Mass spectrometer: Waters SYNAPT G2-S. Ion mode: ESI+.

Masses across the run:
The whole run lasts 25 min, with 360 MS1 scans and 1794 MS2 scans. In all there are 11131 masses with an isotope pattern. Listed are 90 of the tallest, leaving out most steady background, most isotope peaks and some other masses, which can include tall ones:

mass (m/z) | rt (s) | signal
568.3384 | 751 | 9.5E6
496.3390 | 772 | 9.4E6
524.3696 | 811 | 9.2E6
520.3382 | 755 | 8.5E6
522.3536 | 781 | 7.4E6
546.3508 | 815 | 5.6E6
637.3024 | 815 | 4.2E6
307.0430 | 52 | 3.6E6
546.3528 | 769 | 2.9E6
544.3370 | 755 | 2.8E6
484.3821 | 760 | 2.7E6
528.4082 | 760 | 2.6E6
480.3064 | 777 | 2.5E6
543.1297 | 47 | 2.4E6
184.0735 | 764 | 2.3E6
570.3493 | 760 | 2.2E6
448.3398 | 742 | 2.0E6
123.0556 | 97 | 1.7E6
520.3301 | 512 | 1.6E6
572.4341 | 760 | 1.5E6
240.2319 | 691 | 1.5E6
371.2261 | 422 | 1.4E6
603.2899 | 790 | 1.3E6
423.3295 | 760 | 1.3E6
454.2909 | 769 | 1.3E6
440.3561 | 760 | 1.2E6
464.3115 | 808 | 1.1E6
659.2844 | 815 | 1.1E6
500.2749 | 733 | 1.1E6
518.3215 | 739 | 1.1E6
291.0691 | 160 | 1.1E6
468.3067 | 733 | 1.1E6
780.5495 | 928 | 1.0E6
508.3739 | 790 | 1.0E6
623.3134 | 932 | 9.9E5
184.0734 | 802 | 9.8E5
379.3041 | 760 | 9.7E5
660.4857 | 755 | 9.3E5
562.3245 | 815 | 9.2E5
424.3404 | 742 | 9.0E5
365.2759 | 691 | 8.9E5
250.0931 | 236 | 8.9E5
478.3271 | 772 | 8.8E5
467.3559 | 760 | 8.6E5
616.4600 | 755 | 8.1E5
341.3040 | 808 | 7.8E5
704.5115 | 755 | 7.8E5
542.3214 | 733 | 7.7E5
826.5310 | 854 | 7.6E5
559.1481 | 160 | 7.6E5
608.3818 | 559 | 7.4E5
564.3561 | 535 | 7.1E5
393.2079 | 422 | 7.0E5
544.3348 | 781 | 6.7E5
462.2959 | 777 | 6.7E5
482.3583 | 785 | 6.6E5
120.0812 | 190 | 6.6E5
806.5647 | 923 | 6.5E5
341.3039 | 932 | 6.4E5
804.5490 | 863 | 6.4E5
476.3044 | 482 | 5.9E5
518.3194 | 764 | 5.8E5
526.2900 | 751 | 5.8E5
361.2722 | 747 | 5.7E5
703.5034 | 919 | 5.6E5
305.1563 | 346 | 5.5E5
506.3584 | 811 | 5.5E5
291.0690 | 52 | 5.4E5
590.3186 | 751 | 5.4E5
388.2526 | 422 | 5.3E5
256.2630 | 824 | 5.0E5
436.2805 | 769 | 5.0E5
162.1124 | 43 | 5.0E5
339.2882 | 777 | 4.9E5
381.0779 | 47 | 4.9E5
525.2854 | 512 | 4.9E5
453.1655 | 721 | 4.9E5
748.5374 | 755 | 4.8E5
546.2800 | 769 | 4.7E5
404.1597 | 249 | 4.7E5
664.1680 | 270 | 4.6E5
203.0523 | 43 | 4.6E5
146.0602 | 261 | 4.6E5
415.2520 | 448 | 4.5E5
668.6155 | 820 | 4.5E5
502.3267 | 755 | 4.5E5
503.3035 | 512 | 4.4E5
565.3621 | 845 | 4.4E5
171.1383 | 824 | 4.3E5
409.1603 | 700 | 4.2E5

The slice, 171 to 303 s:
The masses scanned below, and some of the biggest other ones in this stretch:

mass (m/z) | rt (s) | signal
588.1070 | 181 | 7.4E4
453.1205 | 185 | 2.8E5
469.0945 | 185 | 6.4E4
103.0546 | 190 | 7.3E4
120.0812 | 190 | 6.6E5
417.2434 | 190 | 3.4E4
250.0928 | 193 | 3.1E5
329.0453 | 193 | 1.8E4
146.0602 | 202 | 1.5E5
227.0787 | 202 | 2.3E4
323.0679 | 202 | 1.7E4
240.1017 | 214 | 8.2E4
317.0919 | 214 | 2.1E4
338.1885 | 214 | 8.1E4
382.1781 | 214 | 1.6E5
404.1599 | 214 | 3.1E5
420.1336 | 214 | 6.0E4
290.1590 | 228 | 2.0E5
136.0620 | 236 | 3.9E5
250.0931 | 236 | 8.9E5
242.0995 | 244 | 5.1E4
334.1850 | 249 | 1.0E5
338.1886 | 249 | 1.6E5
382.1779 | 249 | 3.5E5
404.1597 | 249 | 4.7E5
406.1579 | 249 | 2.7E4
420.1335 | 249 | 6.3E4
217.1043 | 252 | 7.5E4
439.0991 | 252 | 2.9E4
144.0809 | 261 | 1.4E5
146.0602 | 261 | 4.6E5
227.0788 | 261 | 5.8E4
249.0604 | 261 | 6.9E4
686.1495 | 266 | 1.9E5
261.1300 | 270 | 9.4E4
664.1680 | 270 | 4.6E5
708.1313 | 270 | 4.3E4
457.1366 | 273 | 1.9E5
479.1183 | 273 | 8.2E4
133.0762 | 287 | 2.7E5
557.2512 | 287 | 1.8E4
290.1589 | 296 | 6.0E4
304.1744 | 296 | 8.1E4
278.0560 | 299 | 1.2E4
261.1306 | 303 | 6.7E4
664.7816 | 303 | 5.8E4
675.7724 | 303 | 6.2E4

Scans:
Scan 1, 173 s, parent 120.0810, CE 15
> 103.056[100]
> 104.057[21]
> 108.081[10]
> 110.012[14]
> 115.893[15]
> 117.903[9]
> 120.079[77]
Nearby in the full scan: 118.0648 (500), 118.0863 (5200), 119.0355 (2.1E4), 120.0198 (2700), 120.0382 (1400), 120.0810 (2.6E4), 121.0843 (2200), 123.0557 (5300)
Mass differences fit NH3 to 103.056.

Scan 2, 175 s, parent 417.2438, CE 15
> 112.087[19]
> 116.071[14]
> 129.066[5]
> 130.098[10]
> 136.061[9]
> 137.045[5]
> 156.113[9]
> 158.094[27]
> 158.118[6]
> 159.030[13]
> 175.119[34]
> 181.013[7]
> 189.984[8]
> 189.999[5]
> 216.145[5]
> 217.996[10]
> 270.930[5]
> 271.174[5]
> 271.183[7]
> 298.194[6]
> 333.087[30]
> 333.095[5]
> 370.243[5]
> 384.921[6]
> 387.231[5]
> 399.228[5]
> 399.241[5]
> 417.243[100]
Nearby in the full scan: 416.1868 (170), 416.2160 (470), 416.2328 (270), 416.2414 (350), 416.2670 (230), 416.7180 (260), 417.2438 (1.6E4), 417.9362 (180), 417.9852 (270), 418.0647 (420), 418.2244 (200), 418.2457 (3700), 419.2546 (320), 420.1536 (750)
Low-mass fragments fit 158.118 C8H16NO2+, 156.113 C7H14N3O+, 130.098 C5H12N3O+, 116.071 C5H10NO2+.

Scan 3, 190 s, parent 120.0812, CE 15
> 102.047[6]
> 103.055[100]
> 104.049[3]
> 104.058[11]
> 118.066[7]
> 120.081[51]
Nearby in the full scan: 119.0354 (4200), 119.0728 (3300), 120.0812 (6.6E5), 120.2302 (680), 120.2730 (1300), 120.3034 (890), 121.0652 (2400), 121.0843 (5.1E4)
Mass differences fit NH3 to 103.055. Low-mass fragments fit 118.066 C8H8N+, 103.055 C8H7+.

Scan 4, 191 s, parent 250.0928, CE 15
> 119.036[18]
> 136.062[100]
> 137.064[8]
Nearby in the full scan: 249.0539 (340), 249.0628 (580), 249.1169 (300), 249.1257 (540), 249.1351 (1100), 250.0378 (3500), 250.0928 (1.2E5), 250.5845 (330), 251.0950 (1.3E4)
Ion formula probably C10H12N5O3+. This ion alone may not settle the call. (p = 0.87).
Peak formulas, by exact mass:
- 119.036 = C5H3N4+
- 136.062 = C5H6N5+

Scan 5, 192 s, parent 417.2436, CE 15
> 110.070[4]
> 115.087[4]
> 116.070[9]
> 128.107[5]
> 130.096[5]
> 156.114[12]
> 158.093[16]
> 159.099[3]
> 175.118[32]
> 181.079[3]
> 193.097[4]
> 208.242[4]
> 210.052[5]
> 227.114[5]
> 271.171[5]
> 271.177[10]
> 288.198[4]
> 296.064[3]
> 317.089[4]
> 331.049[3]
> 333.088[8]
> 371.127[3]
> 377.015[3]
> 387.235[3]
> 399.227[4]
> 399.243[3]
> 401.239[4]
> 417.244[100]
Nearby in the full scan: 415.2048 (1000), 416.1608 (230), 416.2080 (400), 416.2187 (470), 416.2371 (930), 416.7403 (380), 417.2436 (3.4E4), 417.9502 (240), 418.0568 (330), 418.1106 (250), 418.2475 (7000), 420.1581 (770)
Likely formula C17H32N6O6 ([M+H]+, ion C17H33N6O6+). (p = 0.92). Likely class: Polypeptides. This scan alone may not settle the call.
Peak formulas, by exact mass:
- 115.087 = C5H11N2O+
- 128.107 = C7H14NO+
- 158.093 = C6H12N3O2+
- 193.097 = C10H13N2O2+
- 210.052 = C8H8N3O4+
- 227.114 = C9H15N4O3+
- 271.177 = C12H23N4O3+
- 387.235 = C16H31N6O5+ (loss of CH2O)
- 417.244 = C17H33N6O6+ precursor

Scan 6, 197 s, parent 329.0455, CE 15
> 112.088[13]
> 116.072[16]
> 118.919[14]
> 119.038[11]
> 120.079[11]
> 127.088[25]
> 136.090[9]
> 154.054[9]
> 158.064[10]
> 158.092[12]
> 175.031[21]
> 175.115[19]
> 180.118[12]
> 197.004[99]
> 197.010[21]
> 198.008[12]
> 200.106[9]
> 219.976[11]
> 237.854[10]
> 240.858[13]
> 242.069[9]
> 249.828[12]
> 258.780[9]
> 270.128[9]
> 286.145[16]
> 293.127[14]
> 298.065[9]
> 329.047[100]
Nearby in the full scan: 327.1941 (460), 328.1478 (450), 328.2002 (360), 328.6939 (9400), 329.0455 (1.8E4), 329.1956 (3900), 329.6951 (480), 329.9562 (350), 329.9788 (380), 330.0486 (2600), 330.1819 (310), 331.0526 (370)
Mass differences fit C5H8O4 to 197.004. The spectrum may be mixed.

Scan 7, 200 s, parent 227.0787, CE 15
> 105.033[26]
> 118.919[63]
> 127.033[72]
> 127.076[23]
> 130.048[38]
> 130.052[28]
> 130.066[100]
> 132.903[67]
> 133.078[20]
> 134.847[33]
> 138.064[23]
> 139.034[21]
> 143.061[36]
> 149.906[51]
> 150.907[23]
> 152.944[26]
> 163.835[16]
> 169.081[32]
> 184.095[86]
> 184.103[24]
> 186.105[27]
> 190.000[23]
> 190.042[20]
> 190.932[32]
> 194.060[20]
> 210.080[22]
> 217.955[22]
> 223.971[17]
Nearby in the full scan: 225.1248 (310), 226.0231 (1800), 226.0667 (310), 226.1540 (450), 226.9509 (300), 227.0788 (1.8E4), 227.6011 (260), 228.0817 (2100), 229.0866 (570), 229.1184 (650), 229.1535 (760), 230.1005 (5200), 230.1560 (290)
Low-mass fragments fit 143.061 C9H7N2+, 130.066 C9H8N+. Possible markers: 130.066 (indole methylene).

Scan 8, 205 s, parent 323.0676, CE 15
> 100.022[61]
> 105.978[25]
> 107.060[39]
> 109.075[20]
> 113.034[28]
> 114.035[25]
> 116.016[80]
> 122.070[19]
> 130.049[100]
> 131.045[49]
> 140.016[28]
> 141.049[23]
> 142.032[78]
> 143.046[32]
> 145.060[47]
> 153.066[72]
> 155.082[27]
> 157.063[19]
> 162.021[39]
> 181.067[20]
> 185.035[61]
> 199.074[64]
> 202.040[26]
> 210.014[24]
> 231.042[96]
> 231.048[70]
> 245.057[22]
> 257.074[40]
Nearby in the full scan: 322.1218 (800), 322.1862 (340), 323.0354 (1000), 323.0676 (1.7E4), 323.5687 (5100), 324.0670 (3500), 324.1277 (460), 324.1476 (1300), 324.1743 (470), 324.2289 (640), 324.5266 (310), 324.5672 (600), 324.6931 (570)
Low-mass fragments fit 155.082 C7H11N2O2+, 145.060 C5H9N2O3+, 130.049 C5H8NO3+, 113.034 C4H5N2O2+, 107.060 C6H7N2+.

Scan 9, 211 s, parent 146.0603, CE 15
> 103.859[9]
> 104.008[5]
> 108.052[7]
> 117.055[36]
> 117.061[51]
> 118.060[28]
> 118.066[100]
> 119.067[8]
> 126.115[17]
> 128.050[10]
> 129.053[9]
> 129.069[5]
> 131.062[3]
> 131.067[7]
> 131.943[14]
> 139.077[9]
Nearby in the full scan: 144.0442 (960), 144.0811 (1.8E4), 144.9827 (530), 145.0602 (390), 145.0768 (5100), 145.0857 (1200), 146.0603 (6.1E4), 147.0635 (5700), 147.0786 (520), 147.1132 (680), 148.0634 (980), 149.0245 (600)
Ion formula C9H8NO+; adduct and structure open. This scan alone may not settle the call.

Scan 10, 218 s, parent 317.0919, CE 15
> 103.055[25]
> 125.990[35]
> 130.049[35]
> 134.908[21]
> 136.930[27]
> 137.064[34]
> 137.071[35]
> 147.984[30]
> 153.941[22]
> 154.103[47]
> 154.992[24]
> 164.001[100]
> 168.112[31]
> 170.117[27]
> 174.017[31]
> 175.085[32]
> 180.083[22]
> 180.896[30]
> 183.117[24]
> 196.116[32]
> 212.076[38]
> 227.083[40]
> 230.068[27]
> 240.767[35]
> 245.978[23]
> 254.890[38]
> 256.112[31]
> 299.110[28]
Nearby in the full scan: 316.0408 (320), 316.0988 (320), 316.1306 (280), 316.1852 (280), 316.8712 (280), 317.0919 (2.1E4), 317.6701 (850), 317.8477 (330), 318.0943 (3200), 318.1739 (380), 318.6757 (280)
Low-mass fragments fit 168.112 C8H14N3O+, 137.071 C7H9N2O+, 130.049 C5H8NO3+, 103.055 C8H7+.

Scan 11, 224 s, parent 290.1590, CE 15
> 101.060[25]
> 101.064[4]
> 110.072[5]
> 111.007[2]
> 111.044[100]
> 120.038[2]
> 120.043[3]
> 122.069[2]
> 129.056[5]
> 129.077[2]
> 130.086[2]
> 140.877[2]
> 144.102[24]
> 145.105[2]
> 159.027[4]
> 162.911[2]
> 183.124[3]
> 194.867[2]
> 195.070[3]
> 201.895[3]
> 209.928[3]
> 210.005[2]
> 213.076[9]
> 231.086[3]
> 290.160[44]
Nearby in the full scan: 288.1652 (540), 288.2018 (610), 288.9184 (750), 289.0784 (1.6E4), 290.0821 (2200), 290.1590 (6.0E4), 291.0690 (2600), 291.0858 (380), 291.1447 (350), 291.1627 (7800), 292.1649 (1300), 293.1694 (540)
Probably CAR 6:1;O2, C13H23NO6, as [M+H]+. (p = 0.77).
Peak formulas, by exact mass:
- 101.060 = C5H9O2+
- 111.044 = C6H7O2+
- 129.056 = C6H9O3+
- 144.102 = C7H14NO2+
- 213.076 = C10H13O5+
- 290.160 = C13H24NO6+ precursor

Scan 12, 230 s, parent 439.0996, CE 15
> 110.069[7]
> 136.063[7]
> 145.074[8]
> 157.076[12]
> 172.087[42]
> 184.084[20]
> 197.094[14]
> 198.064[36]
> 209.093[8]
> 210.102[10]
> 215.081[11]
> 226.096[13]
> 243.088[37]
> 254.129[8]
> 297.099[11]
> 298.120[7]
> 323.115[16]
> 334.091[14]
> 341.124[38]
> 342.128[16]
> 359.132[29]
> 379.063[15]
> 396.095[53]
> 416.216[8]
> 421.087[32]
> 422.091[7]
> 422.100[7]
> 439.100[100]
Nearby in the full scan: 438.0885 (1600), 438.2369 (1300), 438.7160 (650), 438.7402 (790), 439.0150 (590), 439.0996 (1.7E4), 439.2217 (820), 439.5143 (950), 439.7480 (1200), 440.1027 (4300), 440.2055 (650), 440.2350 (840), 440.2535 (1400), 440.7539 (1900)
Likely formula C17H19N4O8P ([M+H]+, ion C17H20N4O8P+). (p = 0.91).
Peak formulas, by exact mass:
- 157.076 = C10H9N2+
- 172.087 = C10H10N3+
- 198.064 = C4H13N3O4P+
- 209.093 = C10H13N2O3+
- 215.081 = C12H11N2O2+
- 254.129 = C15H16N3O+
- 298.120 = C16H16N3O3+
- 323.115 = C15H20N2O4P+
- 341.124 = C17H17N4O4+ (loss of H3PO4)
- 396.095 = C16H19N3O7P+ (loss of HNCO)
- 422.100 = C17H19N4O7P+•
- 439.100 = C17H20N4O8P+ precursor

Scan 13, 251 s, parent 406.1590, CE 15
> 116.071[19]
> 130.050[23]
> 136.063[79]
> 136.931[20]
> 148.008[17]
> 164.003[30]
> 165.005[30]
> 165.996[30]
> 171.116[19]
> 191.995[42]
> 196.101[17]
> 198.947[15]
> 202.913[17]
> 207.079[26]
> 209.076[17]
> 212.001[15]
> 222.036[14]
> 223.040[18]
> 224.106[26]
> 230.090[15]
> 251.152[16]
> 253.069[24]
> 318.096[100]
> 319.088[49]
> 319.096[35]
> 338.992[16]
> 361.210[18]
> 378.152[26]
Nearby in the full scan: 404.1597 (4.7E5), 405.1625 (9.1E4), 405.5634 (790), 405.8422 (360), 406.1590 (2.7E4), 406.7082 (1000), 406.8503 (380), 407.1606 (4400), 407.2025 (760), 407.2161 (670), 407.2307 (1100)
Low-mass fragments fit 130.050 C5H8NO3+, 116.071 C5H10NO2+.

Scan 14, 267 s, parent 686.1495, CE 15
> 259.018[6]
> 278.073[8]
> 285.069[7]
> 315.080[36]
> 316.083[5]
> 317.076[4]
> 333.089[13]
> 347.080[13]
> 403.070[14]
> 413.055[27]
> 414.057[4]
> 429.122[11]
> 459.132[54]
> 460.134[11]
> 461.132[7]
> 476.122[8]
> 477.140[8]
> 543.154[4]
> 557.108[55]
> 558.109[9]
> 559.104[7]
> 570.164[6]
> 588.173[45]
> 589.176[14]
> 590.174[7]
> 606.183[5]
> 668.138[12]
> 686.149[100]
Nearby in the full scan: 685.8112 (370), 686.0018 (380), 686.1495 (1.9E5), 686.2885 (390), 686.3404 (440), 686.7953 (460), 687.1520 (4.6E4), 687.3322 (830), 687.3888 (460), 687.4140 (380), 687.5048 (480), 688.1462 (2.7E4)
Mass differences fit H3PO4 to 588.173, C5H7NO3 to 557.108.

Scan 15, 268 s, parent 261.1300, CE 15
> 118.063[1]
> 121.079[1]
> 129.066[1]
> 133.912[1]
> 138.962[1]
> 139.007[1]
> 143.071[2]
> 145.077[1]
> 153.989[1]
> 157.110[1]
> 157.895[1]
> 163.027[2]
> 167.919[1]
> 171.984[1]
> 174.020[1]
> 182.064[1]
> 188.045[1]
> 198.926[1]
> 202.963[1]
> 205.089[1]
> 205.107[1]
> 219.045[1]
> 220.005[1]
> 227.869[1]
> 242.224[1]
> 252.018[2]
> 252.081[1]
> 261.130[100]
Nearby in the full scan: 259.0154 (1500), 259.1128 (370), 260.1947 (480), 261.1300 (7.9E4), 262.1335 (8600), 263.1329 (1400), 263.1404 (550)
Low-mass fragments fit 129.066 C5H9N2O2+.

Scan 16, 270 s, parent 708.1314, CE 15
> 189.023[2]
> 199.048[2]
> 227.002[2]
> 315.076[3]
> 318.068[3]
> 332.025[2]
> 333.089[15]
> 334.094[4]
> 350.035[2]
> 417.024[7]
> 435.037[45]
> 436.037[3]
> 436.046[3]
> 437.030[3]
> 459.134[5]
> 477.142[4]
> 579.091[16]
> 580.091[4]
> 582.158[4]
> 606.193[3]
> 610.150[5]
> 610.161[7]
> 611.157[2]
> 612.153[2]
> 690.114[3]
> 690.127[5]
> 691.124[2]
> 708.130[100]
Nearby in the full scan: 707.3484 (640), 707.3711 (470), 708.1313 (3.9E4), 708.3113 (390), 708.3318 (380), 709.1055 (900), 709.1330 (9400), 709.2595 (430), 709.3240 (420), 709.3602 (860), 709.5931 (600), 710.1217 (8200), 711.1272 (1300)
Mass differences fit H2O to 690.127, H3PO4 to 610.161, C5H7NO3 to 579.091.

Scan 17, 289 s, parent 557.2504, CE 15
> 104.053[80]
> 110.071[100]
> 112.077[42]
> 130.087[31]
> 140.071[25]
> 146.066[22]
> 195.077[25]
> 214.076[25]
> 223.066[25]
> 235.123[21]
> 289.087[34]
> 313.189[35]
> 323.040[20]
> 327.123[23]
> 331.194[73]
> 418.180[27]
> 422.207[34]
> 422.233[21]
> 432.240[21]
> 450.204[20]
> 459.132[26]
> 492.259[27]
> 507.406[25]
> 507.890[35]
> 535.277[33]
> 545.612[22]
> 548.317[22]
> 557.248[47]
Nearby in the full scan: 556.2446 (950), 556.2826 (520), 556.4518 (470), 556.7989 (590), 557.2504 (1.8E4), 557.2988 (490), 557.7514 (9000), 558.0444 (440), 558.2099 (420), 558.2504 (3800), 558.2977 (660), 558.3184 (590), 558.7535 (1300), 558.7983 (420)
Low-mass fragments fit 140.071 C7H10NO2+, 130.087 C6H12NO2+, 110.071 C5H8N3+. Possible markers: 110.071 (histidine immonium). The spectrum may be mixed.

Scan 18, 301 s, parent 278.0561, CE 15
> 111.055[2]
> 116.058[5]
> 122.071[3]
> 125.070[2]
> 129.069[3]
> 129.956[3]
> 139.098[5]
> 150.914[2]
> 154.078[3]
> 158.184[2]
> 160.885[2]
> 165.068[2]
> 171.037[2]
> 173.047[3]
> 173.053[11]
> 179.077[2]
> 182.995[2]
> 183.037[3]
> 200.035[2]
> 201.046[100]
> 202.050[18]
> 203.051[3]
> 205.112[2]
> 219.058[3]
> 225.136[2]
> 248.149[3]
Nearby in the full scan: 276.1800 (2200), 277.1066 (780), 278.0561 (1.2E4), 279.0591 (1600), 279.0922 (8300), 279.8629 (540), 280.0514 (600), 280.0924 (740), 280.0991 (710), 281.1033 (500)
Ion formula probably C15H13KNO2+. This ion alone may not settle the call. Some main peaks are unassigned, so the spectrum may be mixed.

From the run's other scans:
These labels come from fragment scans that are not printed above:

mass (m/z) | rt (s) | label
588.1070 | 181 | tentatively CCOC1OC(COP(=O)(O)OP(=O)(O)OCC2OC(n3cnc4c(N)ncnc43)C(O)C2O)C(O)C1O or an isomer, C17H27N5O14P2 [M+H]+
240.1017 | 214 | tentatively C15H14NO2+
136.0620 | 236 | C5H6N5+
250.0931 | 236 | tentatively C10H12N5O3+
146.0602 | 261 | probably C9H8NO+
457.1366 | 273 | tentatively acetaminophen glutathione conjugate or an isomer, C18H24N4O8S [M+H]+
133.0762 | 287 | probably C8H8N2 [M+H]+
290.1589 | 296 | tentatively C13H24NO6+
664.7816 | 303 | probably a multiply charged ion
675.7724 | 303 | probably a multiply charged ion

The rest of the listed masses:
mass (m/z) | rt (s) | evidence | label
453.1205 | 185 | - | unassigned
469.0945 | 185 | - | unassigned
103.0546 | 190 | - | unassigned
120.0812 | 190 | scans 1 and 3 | unassigned
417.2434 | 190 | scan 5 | probably C17H32N6O6 [M+H]+
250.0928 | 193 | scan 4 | tentatively C10H12N5O3+
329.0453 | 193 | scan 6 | unassigned
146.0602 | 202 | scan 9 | probably C9H8NO+
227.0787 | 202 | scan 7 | unassigned
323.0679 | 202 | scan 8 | unassigned
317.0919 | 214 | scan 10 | unassigned
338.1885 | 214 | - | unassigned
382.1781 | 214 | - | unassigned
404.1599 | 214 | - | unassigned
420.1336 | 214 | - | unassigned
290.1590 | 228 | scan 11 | likely CAR 6:1;O2, C13H23NO6 [M+H]+
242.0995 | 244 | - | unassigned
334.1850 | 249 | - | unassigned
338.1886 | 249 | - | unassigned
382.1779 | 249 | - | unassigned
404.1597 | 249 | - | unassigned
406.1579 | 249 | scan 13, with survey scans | probably an isotope peak of 404.1597
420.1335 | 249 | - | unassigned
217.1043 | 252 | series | likely a PEG-type polymer or detergent, in a series with steps of C2H4O
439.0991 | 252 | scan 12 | probably C17H19N4O8P [M+H]+
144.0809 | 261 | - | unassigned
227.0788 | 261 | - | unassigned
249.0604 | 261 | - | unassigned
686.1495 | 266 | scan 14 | unassigned
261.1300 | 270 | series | likely a PEG-type polymer or detergent, in a series with steps of C2H4O
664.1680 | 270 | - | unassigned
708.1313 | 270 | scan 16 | unassigned
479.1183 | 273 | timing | probably [M+Na]+ of the molecule that gives 457.1366 (tentatively acetaminophen glutathione conjugate or an isomer)
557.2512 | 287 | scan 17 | unassigned
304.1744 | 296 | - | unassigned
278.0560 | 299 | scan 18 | tentatively C15H13KNO2+ (the spectrum may be mixed)
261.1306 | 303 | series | likely a PEG-type polymer or detergent, in a series with steps of C2H4O

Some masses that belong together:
- At 273 s, 2 masses probably come from one molecule, tentatively acetaminophen glutathione conjugate or an isomer (C18H24N4O8S): 457.1366 [M+H]+ and 479.1183 [M+Na]+.